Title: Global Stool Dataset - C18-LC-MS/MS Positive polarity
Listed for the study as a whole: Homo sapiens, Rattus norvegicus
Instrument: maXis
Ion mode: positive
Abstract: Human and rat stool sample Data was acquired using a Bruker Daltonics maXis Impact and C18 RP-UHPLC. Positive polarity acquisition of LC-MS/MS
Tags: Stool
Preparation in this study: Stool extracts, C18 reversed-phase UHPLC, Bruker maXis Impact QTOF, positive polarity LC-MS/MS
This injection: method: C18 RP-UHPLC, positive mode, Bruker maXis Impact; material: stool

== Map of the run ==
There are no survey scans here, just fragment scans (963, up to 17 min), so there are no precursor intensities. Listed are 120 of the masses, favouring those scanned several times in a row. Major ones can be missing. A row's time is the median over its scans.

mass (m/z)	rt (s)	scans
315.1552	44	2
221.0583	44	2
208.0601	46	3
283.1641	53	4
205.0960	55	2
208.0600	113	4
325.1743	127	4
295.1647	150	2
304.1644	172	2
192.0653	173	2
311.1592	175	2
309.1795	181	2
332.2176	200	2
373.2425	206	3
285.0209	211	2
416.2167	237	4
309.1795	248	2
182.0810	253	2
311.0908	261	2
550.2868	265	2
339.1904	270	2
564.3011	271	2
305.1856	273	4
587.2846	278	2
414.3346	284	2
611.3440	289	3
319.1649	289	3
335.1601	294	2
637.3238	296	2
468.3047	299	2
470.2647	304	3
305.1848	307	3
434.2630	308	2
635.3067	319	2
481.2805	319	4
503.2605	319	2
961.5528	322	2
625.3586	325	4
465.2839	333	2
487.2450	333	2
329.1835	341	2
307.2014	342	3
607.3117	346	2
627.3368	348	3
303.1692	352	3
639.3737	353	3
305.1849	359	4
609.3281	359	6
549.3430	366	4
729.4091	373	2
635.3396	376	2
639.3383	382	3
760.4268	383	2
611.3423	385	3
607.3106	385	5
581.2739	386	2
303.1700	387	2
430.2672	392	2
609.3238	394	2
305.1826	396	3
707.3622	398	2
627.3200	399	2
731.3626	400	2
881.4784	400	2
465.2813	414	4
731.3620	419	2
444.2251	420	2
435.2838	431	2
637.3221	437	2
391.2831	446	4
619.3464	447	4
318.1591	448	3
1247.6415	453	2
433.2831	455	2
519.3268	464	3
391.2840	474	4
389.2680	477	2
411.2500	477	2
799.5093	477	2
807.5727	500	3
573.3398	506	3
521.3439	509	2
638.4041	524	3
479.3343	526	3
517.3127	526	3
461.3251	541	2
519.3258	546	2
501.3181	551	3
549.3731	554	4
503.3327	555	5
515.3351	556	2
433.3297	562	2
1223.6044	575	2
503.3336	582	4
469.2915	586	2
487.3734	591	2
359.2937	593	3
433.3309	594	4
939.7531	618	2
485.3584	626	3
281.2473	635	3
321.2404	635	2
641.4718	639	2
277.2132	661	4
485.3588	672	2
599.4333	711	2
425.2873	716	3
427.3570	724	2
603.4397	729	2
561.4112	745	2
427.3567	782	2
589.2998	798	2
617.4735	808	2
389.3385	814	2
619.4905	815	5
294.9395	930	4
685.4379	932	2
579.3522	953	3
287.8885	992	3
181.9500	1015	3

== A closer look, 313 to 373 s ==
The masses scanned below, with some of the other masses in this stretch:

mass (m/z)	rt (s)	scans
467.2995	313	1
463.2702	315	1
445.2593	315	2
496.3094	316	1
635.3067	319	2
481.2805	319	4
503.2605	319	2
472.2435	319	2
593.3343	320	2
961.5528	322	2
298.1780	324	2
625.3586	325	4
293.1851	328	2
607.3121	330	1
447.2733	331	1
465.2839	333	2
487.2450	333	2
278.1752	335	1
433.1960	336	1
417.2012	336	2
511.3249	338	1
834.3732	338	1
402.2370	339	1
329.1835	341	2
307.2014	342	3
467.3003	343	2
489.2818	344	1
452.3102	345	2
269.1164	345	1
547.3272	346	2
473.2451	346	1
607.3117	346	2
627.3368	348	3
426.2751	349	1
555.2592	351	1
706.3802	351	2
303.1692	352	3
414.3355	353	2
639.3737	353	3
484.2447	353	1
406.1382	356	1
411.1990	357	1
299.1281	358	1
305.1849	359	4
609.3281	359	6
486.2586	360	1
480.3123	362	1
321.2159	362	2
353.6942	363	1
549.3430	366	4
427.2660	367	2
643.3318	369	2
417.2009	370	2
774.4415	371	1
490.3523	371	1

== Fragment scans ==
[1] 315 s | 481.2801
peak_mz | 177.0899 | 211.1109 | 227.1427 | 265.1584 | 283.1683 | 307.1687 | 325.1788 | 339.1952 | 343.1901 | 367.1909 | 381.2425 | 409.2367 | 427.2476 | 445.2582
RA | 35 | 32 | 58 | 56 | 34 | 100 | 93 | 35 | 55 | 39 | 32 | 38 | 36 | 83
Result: Neutral losses: 2 H2O to 445.2582, 3 H2O to 427.2476.

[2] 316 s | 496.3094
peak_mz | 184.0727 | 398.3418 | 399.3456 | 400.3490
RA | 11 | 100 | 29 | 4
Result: Ion formula probably C27H46NO5S+.

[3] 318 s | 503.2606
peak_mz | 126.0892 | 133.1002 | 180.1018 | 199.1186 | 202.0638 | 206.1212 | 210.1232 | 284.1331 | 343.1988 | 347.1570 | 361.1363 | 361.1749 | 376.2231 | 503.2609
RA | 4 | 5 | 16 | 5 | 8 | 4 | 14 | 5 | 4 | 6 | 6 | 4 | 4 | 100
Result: Ion formula probably C26H40NaO8+. Another ion of the same compound would help confirm this.

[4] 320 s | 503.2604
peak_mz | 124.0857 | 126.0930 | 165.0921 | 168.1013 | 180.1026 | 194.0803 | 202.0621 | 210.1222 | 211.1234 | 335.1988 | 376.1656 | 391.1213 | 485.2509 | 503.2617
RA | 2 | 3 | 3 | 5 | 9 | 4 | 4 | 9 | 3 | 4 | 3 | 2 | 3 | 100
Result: Ion formula probably C26H40NaO8+. Another ion of the same compound would help confirm this.

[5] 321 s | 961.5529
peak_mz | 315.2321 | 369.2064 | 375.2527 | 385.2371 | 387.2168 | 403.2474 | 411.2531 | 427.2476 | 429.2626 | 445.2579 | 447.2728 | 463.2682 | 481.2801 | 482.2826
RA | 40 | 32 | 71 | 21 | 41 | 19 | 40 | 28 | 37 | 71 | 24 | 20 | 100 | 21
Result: Ion formula probably C52H81O16+. Estimated probability 0.56.
Peaks: m/z 375.2527 C23H35O4+ | m/z 385.2371 C24H33O4+ | m/z 403.2474 C24H35O5+ | m/z 427.2476 C26H35O5+ | m/z 429.2626 C26H37O5+ | m/z 445.2579 C26H37O6+ | m/z 447.2728 C26H39O6+ | m/z 463.2682 C26H39O7+

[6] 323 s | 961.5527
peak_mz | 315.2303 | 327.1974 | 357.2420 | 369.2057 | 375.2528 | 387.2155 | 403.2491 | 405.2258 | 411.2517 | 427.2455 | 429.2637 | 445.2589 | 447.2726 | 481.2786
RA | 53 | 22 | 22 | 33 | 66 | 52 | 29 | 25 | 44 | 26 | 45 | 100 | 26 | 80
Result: Ion formula probably C52H81O16+. Estimated probability 0.56.
Peaks: m/z 315.2303 C21H31O2+ | m/z 357.2420 C23H33O3+ | m/z 369.2057 C23H29O4+ | m/z 375.2528 C23H35O4+ | m/z 387.2155 C23H31O5+ | m/z 405.2258 C23H33O6+ | m/z 411.2517 C26H35O4+ | m/z 427.2455 C26H35O5+ | m/z 447.2726 C26H39O6+ | m/z 481.2786 C26H41O8+

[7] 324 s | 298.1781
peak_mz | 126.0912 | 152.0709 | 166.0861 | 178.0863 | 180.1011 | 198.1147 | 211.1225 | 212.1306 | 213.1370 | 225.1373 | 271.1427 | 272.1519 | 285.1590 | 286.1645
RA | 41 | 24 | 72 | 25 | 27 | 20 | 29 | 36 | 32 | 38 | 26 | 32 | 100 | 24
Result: Low-mass fragments fit 166.0861 C9H12NO2+, 126.0912 C7H12NO+.

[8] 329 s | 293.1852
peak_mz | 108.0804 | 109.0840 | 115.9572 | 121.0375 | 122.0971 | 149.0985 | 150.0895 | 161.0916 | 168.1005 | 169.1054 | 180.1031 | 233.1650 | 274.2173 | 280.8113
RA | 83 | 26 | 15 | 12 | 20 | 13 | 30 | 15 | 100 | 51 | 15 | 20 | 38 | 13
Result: C16H25N2O3+; most likely C16H24N2O3 as [M+H]+. No structure assigned.

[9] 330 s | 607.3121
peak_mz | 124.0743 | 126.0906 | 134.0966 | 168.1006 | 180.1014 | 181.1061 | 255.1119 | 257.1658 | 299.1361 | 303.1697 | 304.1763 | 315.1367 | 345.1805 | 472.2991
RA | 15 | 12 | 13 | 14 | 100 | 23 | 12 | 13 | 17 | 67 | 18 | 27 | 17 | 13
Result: C33H43N4O7+; most likely C33H42N4O7 as [M+H]+. No structure assigned. Estimated probability 0.79. Class: Tetrapyrroles and derivatives. This scan alone may not settle the call.
Peaks: m/z 126.0906 C7H12NO+ | m/z 134.0966 C9H12N+ | m/z 168.1006 C9H14NO2+ | m/z 255.1119 C15H15N2O2+ | m/z 299.1361 C14H21NO6+• | m/z 303.1697 C17H23N2O3+ | m/z 304.1763 C17H24N2O3+• | m/z 315.1367 C22H19O2+ | m/z 345.1805 C19H25N2O4+

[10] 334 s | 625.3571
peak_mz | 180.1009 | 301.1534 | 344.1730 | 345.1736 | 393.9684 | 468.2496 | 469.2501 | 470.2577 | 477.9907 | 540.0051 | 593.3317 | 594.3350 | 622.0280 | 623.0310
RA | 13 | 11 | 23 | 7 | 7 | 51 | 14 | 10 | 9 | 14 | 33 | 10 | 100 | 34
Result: Neutral losses: CH4O to 593.3317.

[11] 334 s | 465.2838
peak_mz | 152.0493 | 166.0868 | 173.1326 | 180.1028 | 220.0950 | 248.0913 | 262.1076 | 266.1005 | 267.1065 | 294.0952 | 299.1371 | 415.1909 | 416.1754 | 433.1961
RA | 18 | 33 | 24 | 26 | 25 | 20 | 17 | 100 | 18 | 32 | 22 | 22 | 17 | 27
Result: Low-mass fragments fit 152.0493 C11H6N+.

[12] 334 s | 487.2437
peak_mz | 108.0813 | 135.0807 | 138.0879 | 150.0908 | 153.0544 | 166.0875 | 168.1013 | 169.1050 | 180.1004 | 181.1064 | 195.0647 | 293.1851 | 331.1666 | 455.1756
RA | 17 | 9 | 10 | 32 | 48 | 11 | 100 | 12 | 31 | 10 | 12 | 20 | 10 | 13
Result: Low-mass fragments fit 153.0544 C8H9O3+, 150.0908 C9H12NO+.

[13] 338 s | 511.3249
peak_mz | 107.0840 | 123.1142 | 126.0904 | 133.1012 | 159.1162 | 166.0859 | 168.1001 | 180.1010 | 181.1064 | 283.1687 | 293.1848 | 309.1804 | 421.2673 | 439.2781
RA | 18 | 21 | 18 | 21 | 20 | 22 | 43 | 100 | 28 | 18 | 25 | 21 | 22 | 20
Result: Low-mass fragments fit 166.0859 C9H12NO2+, 159.1162 C12H15+, 133.1012 C10H13+, 126.0904 C7H12NO+.

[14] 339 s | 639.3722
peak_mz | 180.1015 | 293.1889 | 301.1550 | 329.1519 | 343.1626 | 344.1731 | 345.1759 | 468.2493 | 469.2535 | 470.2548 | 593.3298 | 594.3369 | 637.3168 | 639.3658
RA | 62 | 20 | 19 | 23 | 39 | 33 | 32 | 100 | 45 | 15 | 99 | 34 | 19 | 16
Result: C35H51N4O7+; most likely C35H50N4O7 as [M+H]+. No structure assigned. Estimated probability 0.87. Class: Tetrapyrroles and derivatives.
Peaks: m/z 293.1889 C21H25O+ | m/z 329.1519 C23H21O2+ | m/z 345.1759 C14H25N4O6+ | m/z 468.2493 C28H36O6+• | m/z 593.3298 C33H45N4O6+ | m/z 594.3369 C33H46N4O6+• | m/z 639.3658 C35H51N4O7+ (precursor)

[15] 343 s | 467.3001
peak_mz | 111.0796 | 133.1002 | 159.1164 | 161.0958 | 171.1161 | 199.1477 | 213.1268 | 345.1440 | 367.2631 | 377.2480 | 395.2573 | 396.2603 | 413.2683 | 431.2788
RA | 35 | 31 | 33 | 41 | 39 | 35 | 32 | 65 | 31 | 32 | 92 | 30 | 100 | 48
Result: Neutral losses: 2 H2O to 431.2788, 3 H2O to 413.2683. Low-mass fragments fit 171.1161 C13H15+, 159.1164 C12H15+, 133.1002 C10H13+, 111.0796 C7H11O+.

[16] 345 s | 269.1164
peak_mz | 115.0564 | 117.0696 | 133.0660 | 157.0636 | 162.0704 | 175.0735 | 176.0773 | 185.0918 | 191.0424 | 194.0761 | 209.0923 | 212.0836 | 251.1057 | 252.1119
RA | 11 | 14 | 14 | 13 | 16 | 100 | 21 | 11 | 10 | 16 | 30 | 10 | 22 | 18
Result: C17H17O3+; most likely C17H16O3 as [M+H]+. No structure assigned. Much of the strong signal is not assigned to this ion.

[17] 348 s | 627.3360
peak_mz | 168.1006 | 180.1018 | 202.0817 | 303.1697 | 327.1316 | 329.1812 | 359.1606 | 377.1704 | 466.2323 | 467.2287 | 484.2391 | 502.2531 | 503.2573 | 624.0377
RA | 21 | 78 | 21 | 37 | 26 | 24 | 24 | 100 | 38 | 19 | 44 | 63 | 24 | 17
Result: Ion formula probably C33H47N4O8+. This scan alone may not settle the call. Estimated probability 0.68.
Peaks: m/z 168.1006 C9H14NO2+ | m/z 202.0817 C7H12N3O4+ | m/z 303.1697 C17H23N2O3+ | m/z 327.1316 C18H19N2O4+ | m/z 329.1812 C14H25N4O5+ | m/z 359.1606 C22H21N3O2+• | m/z 377.1704 C19H25N2O6+ | m/z 466.2323 C26H32N3O5+ | m/z 502.2531 C26H36N3O7+

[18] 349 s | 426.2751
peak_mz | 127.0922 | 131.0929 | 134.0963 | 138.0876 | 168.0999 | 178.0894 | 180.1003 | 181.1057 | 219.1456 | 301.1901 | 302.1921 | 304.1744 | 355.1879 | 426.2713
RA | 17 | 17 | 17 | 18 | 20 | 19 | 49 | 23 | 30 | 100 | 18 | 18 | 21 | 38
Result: Low-mass fragments fit 134.0963 C9H12N+.

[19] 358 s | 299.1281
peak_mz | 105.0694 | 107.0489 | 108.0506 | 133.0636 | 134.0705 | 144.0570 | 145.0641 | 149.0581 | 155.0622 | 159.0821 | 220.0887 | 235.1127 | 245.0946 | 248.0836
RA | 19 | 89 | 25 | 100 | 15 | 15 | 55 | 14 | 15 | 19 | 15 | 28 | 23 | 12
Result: Ion formula probably C18H19O4+. This scan alone may not settle the call. Estimated probability 0.88.
Peaks: m/z 105.0694 C8H9+ | m/z 107.0489 C7H7O+ | m/z 133.0636 C9H9O+ | m/z 144.0570 C10H8O+• | m/z 145.0641 C10H9O+ | m/z 245.0946 C18H13O+
Structure candidates for C18H18O4 [M+H]+, most likely first: Enterolactone, O=C1OCC(Cc2cccc(O)c2)C1Cc1cccc(O)c1 0.23 | 3,4-bis[(4-hydroxyphenyl)methyl]oxolan-2-one, O=C1OCC(Cc2ccc(O)cc2)C1Cc1ccc(O)cc1 0.03 | something else 0.74

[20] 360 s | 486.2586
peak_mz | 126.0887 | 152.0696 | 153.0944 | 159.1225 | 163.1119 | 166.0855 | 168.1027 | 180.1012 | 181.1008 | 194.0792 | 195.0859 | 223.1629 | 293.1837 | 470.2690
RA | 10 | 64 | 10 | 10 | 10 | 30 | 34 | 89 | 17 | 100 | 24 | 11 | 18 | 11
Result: C26H36N3O6+; most likely C26H35N3O6 as [M+H]+. No structure assigned. Estimated probability 0.75.
Peaks: m/z 152.0696 C8H10NO2+ | m/z 163.1119 C11H15O+ | m/z 166.0855 C9H12NO2+ | m/z 181.1008 C14H13+ | m/z 195.0859 C7H15O6+
Structure candidates for C26H35N3O6 [M+H]+, most likely first: CCC1C(=O)NC(Cc2[nH]c(Cc3[nH]c(C=O)c(C)c3CCC(=O)O)c(CCC(=O)O)c2C)C1C (in silico) 0.12 | something else 0.88

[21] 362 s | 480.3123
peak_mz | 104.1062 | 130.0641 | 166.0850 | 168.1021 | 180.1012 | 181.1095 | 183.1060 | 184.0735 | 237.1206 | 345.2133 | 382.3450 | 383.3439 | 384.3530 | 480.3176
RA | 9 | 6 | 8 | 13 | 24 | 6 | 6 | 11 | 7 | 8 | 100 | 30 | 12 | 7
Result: Ion formula probably C27H46NO4S+. This scan alone may not settle the call. Estimated probability 0.76.
Peaks: m/z 104.1062 C5H14NO+ | m/z 130.0641 C9H8N+ | m/z 166.0850 C9H12NO2+ | m/z 168.1021 C9H14NO2+ | m/z 382.3450 C27H44N+ | m/z 480.3176 C27H46NO4S+ (precursor)

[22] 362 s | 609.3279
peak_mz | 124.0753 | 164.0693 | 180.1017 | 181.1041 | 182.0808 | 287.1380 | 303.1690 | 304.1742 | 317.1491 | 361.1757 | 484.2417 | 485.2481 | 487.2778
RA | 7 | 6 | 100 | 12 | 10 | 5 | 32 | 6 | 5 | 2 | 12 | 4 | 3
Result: C33H45N4O7+; most likely C33H44N4O7 as [M+H]+. No structure assigned. Estimated probability 0.87.
Peaks: m/z 124.0753 C7H10NO+ | m/z 164.0693 C9H10NO2+ | m/z 182.0808 C9H12NO3+ | m/z 287.1380 C16H19N2O3+ | m/z 303.1690 C17H23N2O3+ | m/z 317.1491 C17H21N2O4+ | m/z 484.2417 C26H34N3O6+

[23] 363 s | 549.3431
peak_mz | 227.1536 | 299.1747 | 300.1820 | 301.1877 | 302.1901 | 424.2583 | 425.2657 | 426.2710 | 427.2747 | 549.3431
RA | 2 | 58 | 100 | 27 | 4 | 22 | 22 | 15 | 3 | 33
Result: C32H45N4O4+; most likely C32H44N4O4 as [M+H]+. No structure assigned. This scan alone may not settle the call. Estimated probability 0.84.
Peaks: m/z 299.1747 C18H23N2O2+ | m/z 300.1820 C18H24N2O2+• | m/z 424.2583 C25H34N3O3+ | m/z 549.3431 C32H45N4O4+ (precursor)

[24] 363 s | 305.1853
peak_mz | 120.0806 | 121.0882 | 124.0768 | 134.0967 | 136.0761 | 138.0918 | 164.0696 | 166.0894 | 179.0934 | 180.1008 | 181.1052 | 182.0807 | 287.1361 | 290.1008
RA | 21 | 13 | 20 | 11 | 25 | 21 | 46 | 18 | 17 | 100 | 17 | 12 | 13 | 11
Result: Tentative formulas, best first: C17H25N2O3+ 0.27. Low-mass fragments fit 120.0806 C8H10N+.

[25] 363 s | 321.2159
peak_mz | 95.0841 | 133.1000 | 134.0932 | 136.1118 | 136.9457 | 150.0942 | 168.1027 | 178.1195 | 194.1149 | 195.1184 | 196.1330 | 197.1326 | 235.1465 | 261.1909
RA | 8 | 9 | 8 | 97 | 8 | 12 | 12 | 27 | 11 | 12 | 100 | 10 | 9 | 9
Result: Ion formula probably C18H29N2O3+. Estimated probability 0.53.
Peaks: m/z 133.1000 C10H13+ | m/z 136.1118 C9H14N+ | m/z 196.1330 C11H18NO2+ | m/z 197.1326 C15H17+

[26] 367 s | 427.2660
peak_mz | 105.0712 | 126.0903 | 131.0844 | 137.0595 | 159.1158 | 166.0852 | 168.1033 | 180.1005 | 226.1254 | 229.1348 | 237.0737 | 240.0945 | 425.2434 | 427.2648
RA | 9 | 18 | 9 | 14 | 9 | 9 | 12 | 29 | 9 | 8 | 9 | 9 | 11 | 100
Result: Low-mass fragments fit 159.1158 C12H15+, 137.0595 C8H9O2+.

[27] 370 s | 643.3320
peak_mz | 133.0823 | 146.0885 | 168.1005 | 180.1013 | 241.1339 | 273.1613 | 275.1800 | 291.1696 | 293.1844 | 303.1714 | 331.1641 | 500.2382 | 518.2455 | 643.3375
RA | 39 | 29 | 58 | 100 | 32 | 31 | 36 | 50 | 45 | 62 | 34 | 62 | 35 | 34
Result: No annotation.

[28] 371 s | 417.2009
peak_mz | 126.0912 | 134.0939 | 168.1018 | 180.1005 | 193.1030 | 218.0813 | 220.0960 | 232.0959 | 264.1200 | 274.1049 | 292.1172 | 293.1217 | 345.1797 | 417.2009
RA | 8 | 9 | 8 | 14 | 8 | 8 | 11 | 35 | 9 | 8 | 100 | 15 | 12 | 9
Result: Low-mass fragments fit 168.1018 C9H14NO2+, 126.0912 C7H12NO+.

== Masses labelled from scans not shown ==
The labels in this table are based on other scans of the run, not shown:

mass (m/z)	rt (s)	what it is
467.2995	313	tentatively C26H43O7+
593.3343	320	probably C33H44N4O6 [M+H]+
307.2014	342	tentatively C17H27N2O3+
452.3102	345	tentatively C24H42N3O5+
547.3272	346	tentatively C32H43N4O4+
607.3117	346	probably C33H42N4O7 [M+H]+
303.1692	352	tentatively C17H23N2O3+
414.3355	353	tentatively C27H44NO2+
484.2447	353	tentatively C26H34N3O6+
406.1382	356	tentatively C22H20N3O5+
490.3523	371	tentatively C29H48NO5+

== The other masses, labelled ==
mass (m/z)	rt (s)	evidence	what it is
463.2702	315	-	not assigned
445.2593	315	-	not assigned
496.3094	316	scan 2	tentatively C27H46NO5S+
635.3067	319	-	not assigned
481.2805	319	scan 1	not assigned
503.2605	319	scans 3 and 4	tentatively C26H40NaO8+
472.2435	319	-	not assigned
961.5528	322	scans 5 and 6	tentatively C52H81O16+
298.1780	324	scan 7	not assigned
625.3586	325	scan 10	not assigned
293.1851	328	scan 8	probably C16H24N2O3 [M+H]+
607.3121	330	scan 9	probably C33H42N4O7 [M+H]+
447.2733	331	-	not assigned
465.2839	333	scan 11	not assigned
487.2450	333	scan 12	not assigned
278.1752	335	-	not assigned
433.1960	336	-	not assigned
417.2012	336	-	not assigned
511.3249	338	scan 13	not assigned
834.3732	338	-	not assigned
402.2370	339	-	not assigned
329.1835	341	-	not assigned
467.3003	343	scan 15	not assigned
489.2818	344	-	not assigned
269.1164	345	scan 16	probably C17H16O3 [M+H]+ (the spectrum may be mixed)
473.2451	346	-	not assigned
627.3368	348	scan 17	tentatively C33H47N4O8+
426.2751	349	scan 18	not assigned
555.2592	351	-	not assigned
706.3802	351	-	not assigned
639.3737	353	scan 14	probably C35H50N4O7 [M+H]+
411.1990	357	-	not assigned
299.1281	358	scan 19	tentatively C18H19O4+
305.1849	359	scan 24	not assigned
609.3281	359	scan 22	probably C33H44N4O7 [M+H]+
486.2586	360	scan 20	probably C26H35N3O6 [M+H]+
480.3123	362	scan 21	tentatively C27H46NO4S+
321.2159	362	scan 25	tentatively C18H29N2O3+
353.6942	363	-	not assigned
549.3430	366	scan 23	probably C32H44N4O4 [M+H]+
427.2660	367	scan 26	not assigned
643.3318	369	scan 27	not assigned
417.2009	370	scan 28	not assigned
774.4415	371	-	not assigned